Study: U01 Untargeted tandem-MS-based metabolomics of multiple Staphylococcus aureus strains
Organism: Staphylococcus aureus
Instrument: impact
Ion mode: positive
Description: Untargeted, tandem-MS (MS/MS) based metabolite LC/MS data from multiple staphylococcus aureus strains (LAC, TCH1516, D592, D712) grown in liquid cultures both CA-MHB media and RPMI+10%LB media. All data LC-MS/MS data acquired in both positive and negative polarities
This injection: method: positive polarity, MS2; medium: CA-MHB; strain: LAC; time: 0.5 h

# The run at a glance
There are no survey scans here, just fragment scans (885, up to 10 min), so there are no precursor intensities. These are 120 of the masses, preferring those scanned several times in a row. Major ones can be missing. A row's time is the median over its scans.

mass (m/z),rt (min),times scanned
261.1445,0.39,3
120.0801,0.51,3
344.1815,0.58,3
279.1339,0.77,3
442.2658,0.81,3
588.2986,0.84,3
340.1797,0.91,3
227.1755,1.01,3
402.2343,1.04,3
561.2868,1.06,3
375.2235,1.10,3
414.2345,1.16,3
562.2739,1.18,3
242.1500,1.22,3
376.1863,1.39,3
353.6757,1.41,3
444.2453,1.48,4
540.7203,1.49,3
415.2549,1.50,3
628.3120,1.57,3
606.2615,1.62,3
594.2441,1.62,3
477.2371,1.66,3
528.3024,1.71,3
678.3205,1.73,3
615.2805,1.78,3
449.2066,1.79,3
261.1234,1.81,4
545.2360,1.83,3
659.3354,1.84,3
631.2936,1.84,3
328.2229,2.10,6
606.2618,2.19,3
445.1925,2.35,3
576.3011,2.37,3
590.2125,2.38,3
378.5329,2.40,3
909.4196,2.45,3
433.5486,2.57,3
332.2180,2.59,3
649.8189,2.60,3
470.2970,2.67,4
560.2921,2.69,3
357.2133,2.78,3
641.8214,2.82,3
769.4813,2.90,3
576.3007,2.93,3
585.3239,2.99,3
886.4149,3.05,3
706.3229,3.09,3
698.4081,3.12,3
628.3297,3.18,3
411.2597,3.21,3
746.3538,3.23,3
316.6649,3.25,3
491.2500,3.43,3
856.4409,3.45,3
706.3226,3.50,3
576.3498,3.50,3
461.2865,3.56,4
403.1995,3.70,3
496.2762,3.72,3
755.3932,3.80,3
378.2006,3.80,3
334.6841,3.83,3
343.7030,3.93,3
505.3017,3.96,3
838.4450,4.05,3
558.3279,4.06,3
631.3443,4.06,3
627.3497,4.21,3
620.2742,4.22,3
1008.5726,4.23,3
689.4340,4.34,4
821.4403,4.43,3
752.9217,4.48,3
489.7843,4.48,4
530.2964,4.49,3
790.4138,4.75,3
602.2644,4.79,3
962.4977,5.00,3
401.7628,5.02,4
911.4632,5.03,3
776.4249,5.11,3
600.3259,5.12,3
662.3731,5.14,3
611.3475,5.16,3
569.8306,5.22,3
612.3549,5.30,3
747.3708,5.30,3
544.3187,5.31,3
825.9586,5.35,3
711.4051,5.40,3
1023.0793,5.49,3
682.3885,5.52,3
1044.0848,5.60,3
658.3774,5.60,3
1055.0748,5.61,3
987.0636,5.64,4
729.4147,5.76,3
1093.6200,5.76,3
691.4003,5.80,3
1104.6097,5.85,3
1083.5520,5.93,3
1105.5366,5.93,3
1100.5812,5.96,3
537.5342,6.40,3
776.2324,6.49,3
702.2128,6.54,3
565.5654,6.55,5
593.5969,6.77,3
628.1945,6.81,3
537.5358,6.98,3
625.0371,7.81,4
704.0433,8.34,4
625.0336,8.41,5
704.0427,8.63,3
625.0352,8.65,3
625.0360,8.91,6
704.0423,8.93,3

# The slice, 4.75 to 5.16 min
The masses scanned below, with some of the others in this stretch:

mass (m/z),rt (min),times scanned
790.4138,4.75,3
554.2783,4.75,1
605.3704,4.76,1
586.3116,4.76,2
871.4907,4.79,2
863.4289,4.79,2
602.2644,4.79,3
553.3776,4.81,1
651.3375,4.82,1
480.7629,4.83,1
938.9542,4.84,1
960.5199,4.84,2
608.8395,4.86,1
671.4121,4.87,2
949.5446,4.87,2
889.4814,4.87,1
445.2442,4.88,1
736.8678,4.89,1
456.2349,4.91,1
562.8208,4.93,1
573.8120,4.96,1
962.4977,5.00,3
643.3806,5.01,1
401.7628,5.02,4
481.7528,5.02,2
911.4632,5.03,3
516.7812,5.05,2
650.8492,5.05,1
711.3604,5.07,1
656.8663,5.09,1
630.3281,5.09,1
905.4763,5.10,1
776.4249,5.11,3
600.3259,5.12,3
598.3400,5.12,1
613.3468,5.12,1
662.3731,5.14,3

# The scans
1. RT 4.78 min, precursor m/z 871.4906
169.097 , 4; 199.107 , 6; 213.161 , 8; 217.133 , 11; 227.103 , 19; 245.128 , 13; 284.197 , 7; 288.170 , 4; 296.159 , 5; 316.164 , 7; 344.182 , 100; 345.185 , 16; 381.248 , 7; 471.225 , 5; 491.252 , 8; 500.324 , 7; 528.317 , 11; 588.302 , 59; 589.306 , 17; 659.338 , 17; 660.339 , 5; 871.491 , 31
Ion C43H67N8O11+, likely [M+H]+ of C43H66N8O11; structure open. Confidence 0.76.
Fragment ions: 871.491 C43H67N8O11+ precursor | 316.164 C17H22N3O3+ | 288.170 C16H22N3O2+ | 245.128 C14H17N2O2+ | 217.133 C13H17N2O+ | 213.161 C16H21+ | 199.107 C9H15N2O3+ | 169.097 C8H13N2O2+

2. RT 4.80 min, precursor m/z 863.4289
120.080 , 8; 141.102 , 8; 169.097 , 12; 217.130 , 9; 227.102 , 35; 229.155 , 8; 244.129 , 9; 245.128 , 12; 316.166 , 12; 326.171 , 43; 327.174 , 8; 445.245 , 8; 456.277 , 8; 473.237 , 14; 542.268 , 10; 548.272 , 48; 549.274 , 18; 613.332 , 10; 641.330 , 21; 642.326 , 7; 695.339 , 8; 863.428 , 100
Ion C43H59N8O11+, likely [M+H]+ of C43H58N8O11; structure open. Confidence 0.77.
Fragment ions: 863.428 C43H59N8O11+ precursor | 245.128 C14H17N2O2+ | 229.155 C11H21N2O3+ | 169.097 C8H13N2O2+ | 141.102 C7H13N2O+ | 120.080 C8H10N+

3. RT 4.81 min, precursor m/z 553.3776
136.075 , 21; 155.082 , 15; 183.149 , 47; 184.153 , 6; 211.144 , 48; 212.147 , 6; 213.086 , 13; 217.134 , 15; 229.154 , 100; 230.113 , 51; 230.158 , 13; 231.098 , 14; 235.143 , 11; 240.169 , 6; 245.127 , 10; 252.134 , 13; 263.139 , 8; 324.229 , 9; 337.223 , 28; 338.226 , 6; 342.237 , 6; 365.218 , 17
Ion C28H50N5O6+, likely [M+H]+ of C28H49N5O6; structure open. What was isolated is the M+1 isotope of that ion. Confidence 0.83.

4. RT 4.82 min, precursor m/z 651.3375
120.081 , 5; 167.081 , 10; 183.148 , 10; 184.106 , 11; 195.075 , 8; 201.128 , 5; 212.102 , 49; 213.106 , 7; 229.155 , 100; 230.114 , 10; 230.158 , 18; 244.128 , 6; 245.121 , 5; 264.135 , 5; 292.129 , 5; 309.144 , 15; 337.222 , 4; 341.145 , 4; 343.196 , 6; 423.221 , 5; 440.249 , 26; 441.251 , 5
Ion C30H47N6O10+, likely [M+H]+ of C30H46N6O10; structure open. A better scan would help confirm this. Confidence 0.87.
Fragment ions: 292.129 C14H18N3O4+ | 244.128 C10H18N3O4+ | 229.155 C11H21N2O3+ | 212.102 C9H14N3O3+ | 201.128 C14H17O+ | 195.075 C9H11N2O3+ | 183.148 C10H19N2O+ | 167.081 C8H11N2O2+ | 120.081 C8H10N+

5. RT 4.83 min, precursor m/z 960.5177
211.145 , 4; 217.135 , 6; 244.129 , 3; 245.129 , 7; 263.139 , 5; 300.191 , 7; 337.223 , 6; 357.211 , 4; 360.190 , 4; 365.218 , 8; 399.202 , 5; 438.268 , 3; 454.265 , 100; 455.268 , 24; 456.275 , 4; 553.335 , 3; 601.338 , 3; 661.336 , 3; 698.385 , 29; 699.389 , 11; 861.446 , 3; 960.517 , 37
Ion C49H70N9O11+, likely [M+H]+ of C49H69N9O11; structure open. Confidence 0.87.
Fragment ions: 960.517 C49H70N9O11+ precursor | 263.139 C14H19N2O3+ | 211.145 C16H19+

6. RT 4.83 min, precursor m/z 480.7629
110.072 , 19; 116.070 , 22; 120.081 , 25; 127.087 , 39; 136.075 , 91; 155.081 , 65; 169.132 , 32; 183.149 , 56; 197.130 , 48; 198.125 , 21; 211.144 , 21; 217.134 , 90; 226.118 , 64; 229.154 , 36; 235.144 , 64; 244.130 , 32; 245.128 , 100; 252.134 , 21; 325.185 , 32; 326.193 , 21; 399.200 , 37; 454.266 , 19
Fragments with one fitting formula: 127.087 C6H11N2O+, 120.081 C8H10N+, 116.070 C5H10NO2+. Commonly read as 120.081 (phenylalanine immonium), though other structures fit.

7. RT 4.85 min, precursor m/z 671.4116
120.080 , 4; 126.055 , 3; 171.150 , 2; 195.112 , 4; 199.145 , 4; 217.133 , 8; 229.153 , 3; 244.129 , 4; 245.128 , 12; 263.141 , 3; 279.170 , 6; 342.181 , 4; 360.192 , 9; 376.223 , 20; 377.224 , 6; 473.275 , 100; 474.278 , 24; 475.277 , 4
Tentatively CC(C)CC(NC(=O)C(Cc1ccccc1)NC(=O)C1CCCN1C(=O)C1CCCN1C(=O)C(NC(=O)C(N)C(C)C)C(C)C)C(=O)O or a related isomer (C35H54N6O7, [M+H]+). Confidence 0.58. Class: Polypeptides.
Fragment ions: 473.275 C25H37N4O5+ (C10H18N2O2 lost) | 245.128 C14H17N2O2+ | 217.133 C13H17N2O+ | 120.080 C8H10N+

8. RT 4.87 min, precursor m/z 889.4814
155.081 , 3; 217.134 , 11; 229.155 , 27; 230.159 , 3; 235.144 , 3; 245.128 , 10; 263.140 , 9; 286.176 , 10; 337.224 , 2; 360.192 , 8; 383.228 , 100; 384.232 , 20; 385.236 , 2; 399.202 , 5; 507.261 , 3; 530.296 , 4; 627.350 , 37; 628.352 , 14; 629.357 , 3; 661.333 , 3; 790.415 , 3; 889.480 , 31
Tentatively CCC(C)C(NC(=O)C1CCCN1C(=O)CNC(=O)C1CCCN1C(=O)C(Cc1ccccc1)NC(=O)C1CCCN1C(=O)C(Cc1ccc(O)cc1)NC(=O)C(N)C(C)C)C(=O)O or a related isomer (C46H64N8O10, [M+H]+). Confidence 0.51. Class: Carboxylic acids and derivatives.
Fragment ions: 889.480 C46H65N8O10+ precursor | 229.155 C11H21N2O3+ | 217.134 C13H17N2O+
Candidates for C46H64N8O10 [M+H]+, with the chance of each: CCC(C)C(NC(=O)C1CCCN1C(=O)CNC(=O)C1CCCN1C(=O)C(Cc1ccccc1)NC(=O)C1CCCN1C(=O)C(Cc1ccc(O)cc1)NC(=O)C(N)C(C)C)C(=O)O (38%) | none of these (62%)

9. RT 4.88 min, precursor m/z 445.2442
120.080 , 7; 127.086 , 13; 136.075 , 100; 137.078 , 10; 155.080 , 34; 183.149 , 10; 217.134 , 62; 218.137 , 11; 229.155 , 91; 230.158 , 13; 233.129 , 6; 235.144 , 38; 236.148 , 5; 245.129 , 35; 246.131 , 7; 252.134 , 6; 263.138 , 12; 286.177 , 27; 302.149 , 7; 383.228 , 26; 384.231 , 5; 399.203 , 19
Formula candidates: C23H33N4O5+, score 0.11. Losses from the precursor: C2H6O to 399.203.

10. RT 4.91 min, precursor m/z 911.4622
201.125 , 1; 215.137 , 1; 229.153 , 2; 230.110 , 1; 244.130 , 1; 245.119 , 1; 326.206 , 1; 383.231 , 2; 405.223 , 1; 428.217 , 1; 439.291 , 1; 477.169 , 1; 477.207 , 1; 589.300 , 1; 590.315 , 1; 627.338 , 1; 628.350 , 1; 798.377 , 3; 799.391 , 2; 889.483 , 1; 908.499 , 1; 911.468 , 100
Tentatively CCC(C)C(NC(=O)C1CCCN1C(=O)CNC(=O)C1CCCN1C(=O)C(Cc1ccccc1)NC(=O)C1CCCN1C(=O)C(Cc1ccc(O)cc1)NC(=O)C(N)C(C)C)C(=O)O or a related isomer (C46H64N8O10, [M+Na]+). Confidence 0.50. Class: Carboxylic acids and derivatives. Another ion of the same compound would help confirm this.

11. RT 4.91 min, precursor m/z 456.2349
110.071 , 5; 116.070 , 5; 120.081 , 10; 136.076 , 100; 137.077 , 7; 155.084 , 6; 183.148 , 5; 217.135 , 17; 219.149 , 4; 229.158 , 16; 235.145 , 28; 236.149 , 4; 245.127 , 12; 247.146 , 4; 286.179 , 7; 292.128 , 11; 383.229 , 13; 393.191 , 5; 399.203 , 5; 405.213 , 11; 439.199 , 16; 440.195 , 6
Fragments with one fitting formula: 136.076 C8H10NO+, 120.081 C8H10N+, 116.070 C5H10NO2+. Commonly read as 136.076 (tyrosine immonium), though other structures fit.

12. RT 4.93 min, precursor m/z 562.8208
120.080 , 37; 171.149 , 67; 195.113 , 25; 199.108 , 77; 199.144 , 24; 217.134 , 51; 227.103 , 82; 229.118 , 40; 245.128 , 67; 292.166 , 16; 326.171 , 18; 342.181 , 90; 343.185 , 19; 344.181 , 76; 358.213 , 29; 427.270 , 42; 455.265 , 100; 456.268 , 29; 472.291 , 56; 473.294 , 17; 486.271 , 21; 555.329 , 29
Fragments with one fitting formula: 120.080 C8H10N+. Commonly read as 120.080 (phenylalanine immonium), though other structures fit.

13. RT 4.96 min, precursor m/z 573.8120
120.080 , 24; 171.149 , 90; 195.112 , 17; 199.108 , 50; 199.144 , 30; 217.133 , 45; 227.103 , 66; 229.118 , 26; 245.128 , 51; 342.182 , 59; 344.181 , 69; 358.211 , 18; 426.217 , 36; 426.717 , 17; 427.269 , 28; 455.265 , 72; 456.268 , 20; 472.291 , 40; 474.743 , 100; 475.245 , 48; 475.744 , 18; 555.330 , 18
Fragments with one fitting formula: 120.080 C8H10N+. Commonly read as 120.080 (phenylalanine immonium), though other structures fit.

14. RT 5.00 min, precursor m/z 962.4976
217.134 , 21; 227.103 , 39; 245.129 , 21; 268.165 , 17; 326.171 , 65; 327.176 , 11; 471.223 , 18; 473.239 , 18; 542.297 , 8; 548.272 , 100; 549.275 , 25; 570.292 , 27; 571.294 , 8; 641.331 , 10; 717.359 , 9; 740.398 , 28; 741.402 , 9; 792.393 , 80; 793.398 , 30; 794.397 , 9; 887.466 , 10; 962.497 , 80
Ion C48H68N9O12+, likely [M+H]+ of C48H67N9O12; structure open. Confidence 0.85. Class: Carboxylic acids and derivatives.
Fragment ions: 962.497 C48H68N9O12+ precursor | 887.466 C46H63N8O10+ (C2H5NO2 lost) | 268.165 C13H22N3O3+ | 217.134 C13H17N2O+
Candidates for C48H67N9O12 [M+H]+, with the chance of each: CC(NC(=O)C(N)C(C)C)C(=O)N1CCCC1C(=O)NC(Cc1ccccc1)C(=O)N1CCCC1C(=O)NC(CCC(=O)O)C(=O)NC(C(=O)NC(Cc1ccccc1)C(=O)NCC(=O)O)C(C)C (in silico) (14%) | none of these (86%)

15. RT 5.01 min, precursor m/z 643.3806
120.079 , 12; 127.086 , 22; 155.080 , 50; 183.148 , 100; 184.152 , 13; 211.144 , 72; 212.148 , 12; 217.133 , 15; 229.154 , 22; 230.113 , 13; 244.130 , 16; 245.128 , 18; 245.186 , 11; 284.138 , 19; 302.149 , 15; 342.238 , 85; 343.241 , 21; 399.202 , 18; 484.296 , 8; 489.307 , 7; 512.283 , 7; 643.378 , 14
Ion C33H51N6O7+, likely [M+H]+ of C33H50N6O7; structure open. Confidence 0.83. Class: Polypeptides.
Fragment ions: 643.378 C33H51N6O7+ precursor | 512.283 C27H38N5O5+ (C6H13NO2 lost) | 399.202 C21H27N4O4+ | 302.149 C16H20N3O3+ | 284.138 C16H18N3O2+ | 245.186 C12H25N2O3+ | 245.128 C14H17N2O2+ | 230.113 C9H16N3O4+ | 229.154 C11H21N2O3+ | 217.133 C13H17N2O+ | 211.144 C11H19N2O2+ | 183.148 C10H19N2O+ | 155.080 C7H11N2O2+ | 127.086 C6H11N2O+ | 120.079 C8H10N+
Candidates for C33H50N6O7 [M+H]+, with the chance of each: CCC(C)C(NC(=O)C(NC(=O)C1CCCN1C(=O)C(Cc1ccccc1)NC(=O)C1CCCN1C(=O)CN)C(C)CC)C(=O)O (9%) | CCC(C)C(NC(=O)C1CCCN1C(=O)C(Cc1ccccc1)NC(=O)C1CCCN1C(=O)CN)C(=O)NC(CC(C)C)C(=O)O (3%) | none of these (88%)

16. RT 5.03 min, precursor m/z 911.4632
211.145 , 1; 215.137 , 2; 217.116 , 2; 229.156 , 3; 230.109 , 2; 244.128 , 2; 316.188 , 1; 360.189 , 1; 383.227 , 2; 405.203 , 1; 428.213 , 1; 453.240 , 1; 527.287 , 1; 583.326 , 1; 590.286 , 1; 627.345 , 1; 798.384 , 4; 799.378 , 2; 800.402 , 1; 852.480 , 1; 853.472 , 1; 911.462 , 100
Ion C46H64N8NaO10+, likely [M+Na]+ of C46H64N8O10; structure open. Confidence 0.88. Class: Carboxylic acids and derivatives. Another ion of the same compound would help confirm this.

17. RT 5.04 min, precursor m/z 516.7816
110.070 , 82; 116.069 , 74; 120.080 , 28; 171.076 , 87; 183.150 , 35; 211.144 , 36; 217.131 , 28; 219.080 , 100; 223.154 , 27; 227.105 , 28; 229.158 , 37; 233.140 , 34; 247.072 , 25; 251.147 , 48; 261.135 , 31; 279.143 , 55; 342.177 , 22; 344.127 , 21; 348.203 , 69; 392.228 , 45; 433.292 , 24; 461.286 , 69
Fragments with one fitting formula: 120.080 C8H10N+, 116.069 C5H10NO2+. Commonly read as 120.080 (phenylalanine immonium), though other structures fit.

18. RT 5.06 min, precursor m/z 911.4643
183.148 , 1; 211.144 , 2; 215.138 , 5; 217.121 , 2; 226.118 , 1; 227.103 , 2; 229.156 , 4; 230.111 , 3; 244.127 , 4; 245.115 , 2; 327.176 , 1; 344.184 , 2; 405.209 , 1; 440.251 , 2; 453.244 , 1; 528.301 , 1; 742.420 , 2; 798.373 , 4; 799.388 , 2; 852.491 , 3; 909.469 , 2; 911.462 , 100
Ion C46H64N8NaO10+, likely [M+Na]+ of C46H64N8O10; structure open. Confidence 0.89. Class: Carboxylic acids and derivatives. Another ion of the same compound would help confirm this.
Fragment ions: 911.462 C46H64N8NaO10+ precursor | 217.121 C14H17O2+ | 183.148 C10H19N2O+

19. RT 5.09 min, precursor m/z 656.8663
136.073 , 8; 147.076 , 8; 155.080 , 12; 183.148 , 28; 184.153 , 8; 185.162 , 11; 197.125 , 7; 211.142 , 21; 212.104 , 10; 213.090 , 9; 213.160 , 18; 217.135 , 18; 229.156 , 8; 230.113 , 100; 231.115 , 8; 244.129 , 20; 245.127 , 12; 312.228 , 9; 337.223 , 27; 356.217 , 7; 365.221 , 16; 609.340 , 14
No confident match or formula.

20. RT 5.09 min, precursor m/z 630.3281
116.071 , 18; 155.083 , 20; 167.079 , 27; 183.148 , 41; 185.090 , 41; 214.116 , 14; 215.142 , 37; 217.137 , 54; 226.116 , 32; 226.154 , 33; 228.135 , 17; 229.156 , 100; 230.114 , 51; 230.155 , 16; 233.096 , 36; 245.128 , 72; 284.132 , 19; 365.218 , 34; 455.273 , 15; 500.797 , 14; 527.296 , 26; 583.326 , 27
Fragments with one fitting formula: 116.071 C5H10NO2+.

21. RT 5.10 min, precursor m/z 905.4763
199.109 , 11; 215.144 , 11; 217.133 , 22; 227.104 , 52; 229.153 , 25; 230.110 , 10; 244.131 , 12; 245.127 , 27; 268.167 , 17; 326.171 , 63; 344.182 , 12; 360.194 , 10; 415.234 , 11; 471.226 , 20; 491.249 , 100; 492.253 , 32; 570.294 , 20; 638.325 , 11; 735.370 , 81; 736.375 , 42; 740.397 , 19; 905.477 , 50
Likely CC(NC(=O)C(N)C(C)C)C(=O)N1CCCC1C(=O)NC(Cc1ccccc1)C(=O)N1CCCC1C(=O)NC(CCC(=O)O)C(=O)NC(C(=O)NC(Cc1ccccc1)C(=O)O)C(C)C or a close isomer (C46H64N8O11, [M+H]+). Confidence 0.77. Class: Carboxylic acids and derivatives.
Fragment ions: 905.477 C46H65N8O11+ precursor | 268.167 C18H22NO+ | 245.127 C14H17N2O2+ | 217.133 C13H17N2O+ | 215.144 C15H19O+

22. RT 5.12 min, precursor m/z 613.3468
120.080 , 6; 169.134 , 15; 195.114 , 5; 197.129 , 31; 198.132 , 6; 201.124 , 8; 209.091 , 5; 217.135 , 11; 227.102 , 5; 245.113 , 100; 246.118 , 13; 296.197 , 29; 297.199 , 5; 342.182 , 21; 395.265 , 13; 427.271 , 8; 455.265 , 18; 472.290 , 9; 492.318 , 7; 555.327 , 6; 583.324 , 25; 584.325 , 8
Tentative composition C29H49N4O10+. Confidence 0.51.
Fragment ions: 555.327 C28H47N2O9+ (CH2N2O lost) | 472.290 C24H42NO8+ (C5H7N3O2 lost) | 427.271 C17H39N4O8+ (C12H10O2 lost) | 245.113 C10H17N2O5+ | 227.102 C10H15N2O4+ | 209.091 C10H13N2O3+ | 201.124 C9H17N2O3+ | 197.129 C10H17N2O2+ | 120.080 C8H10N+

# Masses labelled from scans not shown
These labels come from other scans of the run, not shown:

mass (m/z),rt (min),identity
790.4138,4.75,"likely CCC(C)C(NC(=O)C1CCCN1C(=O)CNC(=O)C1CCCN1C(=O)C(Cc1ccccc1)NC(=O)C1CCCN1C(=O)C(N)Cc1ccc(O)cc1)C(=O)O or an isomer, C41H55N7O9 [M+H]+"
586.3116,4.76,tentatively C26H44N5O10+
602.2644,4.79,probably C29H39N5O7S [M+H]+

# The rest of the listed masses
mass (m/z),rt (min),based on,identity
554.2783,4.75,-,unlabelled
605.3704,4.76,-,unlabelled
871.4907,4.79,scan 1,probably C43H66N8O11 [M+H]+
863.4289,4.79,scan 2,probably C43H58N8O11 [M+H]+
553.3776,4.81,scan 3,perhaps an isotope peak of C28H50N5O6+
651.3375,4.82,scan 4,probably C30H46N6O10 [M+H]+
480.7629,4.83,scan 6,unlabelled
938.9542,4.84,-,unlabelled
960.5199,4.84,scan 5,probably C49H69N9O11 [M+H]+
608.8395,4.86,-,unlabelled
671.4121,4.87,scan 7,"tentatively CC(C)CC(NC(=O)C(Cc1ccccc1)NC(=O)C1CCCN1C(=O)C1CCCN1C(=O)C(NC(=O)C(N)C(C)C)C(C)C)C(=O)O or an isomer, C35H54N6O7 [M+H]+"
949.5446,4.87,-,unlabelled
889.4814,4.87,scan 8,"tentatively CCC(C)C(NC(=O)C1CCCN1C(=O)CNC(=O)C1CCCN1C(=O)C(Cc1ccccc1)NC(=O)C1CCCN1C(=O)C(Cc1ccc(O)cc1)NC(=O)C(N)C(C)C)C(=O)O or an isomer, C46H64N8O10 [M+H]+"
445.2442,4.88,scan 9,unlabelled
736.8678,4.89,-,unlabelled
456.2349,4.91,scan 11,unlabelled
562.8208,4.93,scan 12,unlabelled
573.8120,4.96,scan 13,unlabelled
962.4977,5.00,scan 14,probably C48H67N9O12 [M+H]+
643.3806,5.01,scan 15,probably C33H50N6O7 [M+H]+
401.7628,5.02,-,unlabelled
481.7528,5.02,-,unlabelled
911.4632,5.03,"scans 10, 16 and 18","tentatively CCC(C)C(NC(=O)C1CCCN1C(=O)CNC(=O)C1CCCN1C(=O)C(Cc1ccccc1)NC(=O)C1CCCN1C(=O)C(Cc1ccc(O)cc1)NC(=O)C(N)C(C)C)C(=O)O or an isomer, C46H64N8O10 [M+Na]+"
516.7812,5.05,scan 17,unlabelled
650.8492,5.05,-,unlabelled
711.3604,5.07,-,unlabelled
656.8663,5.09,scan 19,unlabelled
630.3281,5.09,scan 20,unlabelled
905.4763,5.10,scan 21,"likely CC(NC(=O)C(N)C(C)C)C(=O)N1CCCC1C(=O)NC(Cc1ccccc1)C(=O)N1CCCC1C(=O)NC(CCC(=O)O)C(=O)NC(C(=O)NC(Cc1ccccc1)C(=O)O)C(C)C or an isomer, C46H64N8O11 [M+H]+"
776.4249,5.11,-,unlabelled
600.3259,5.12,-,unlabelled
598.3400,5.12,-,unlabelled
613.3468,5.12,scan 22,tentatively C29H49N4O10+
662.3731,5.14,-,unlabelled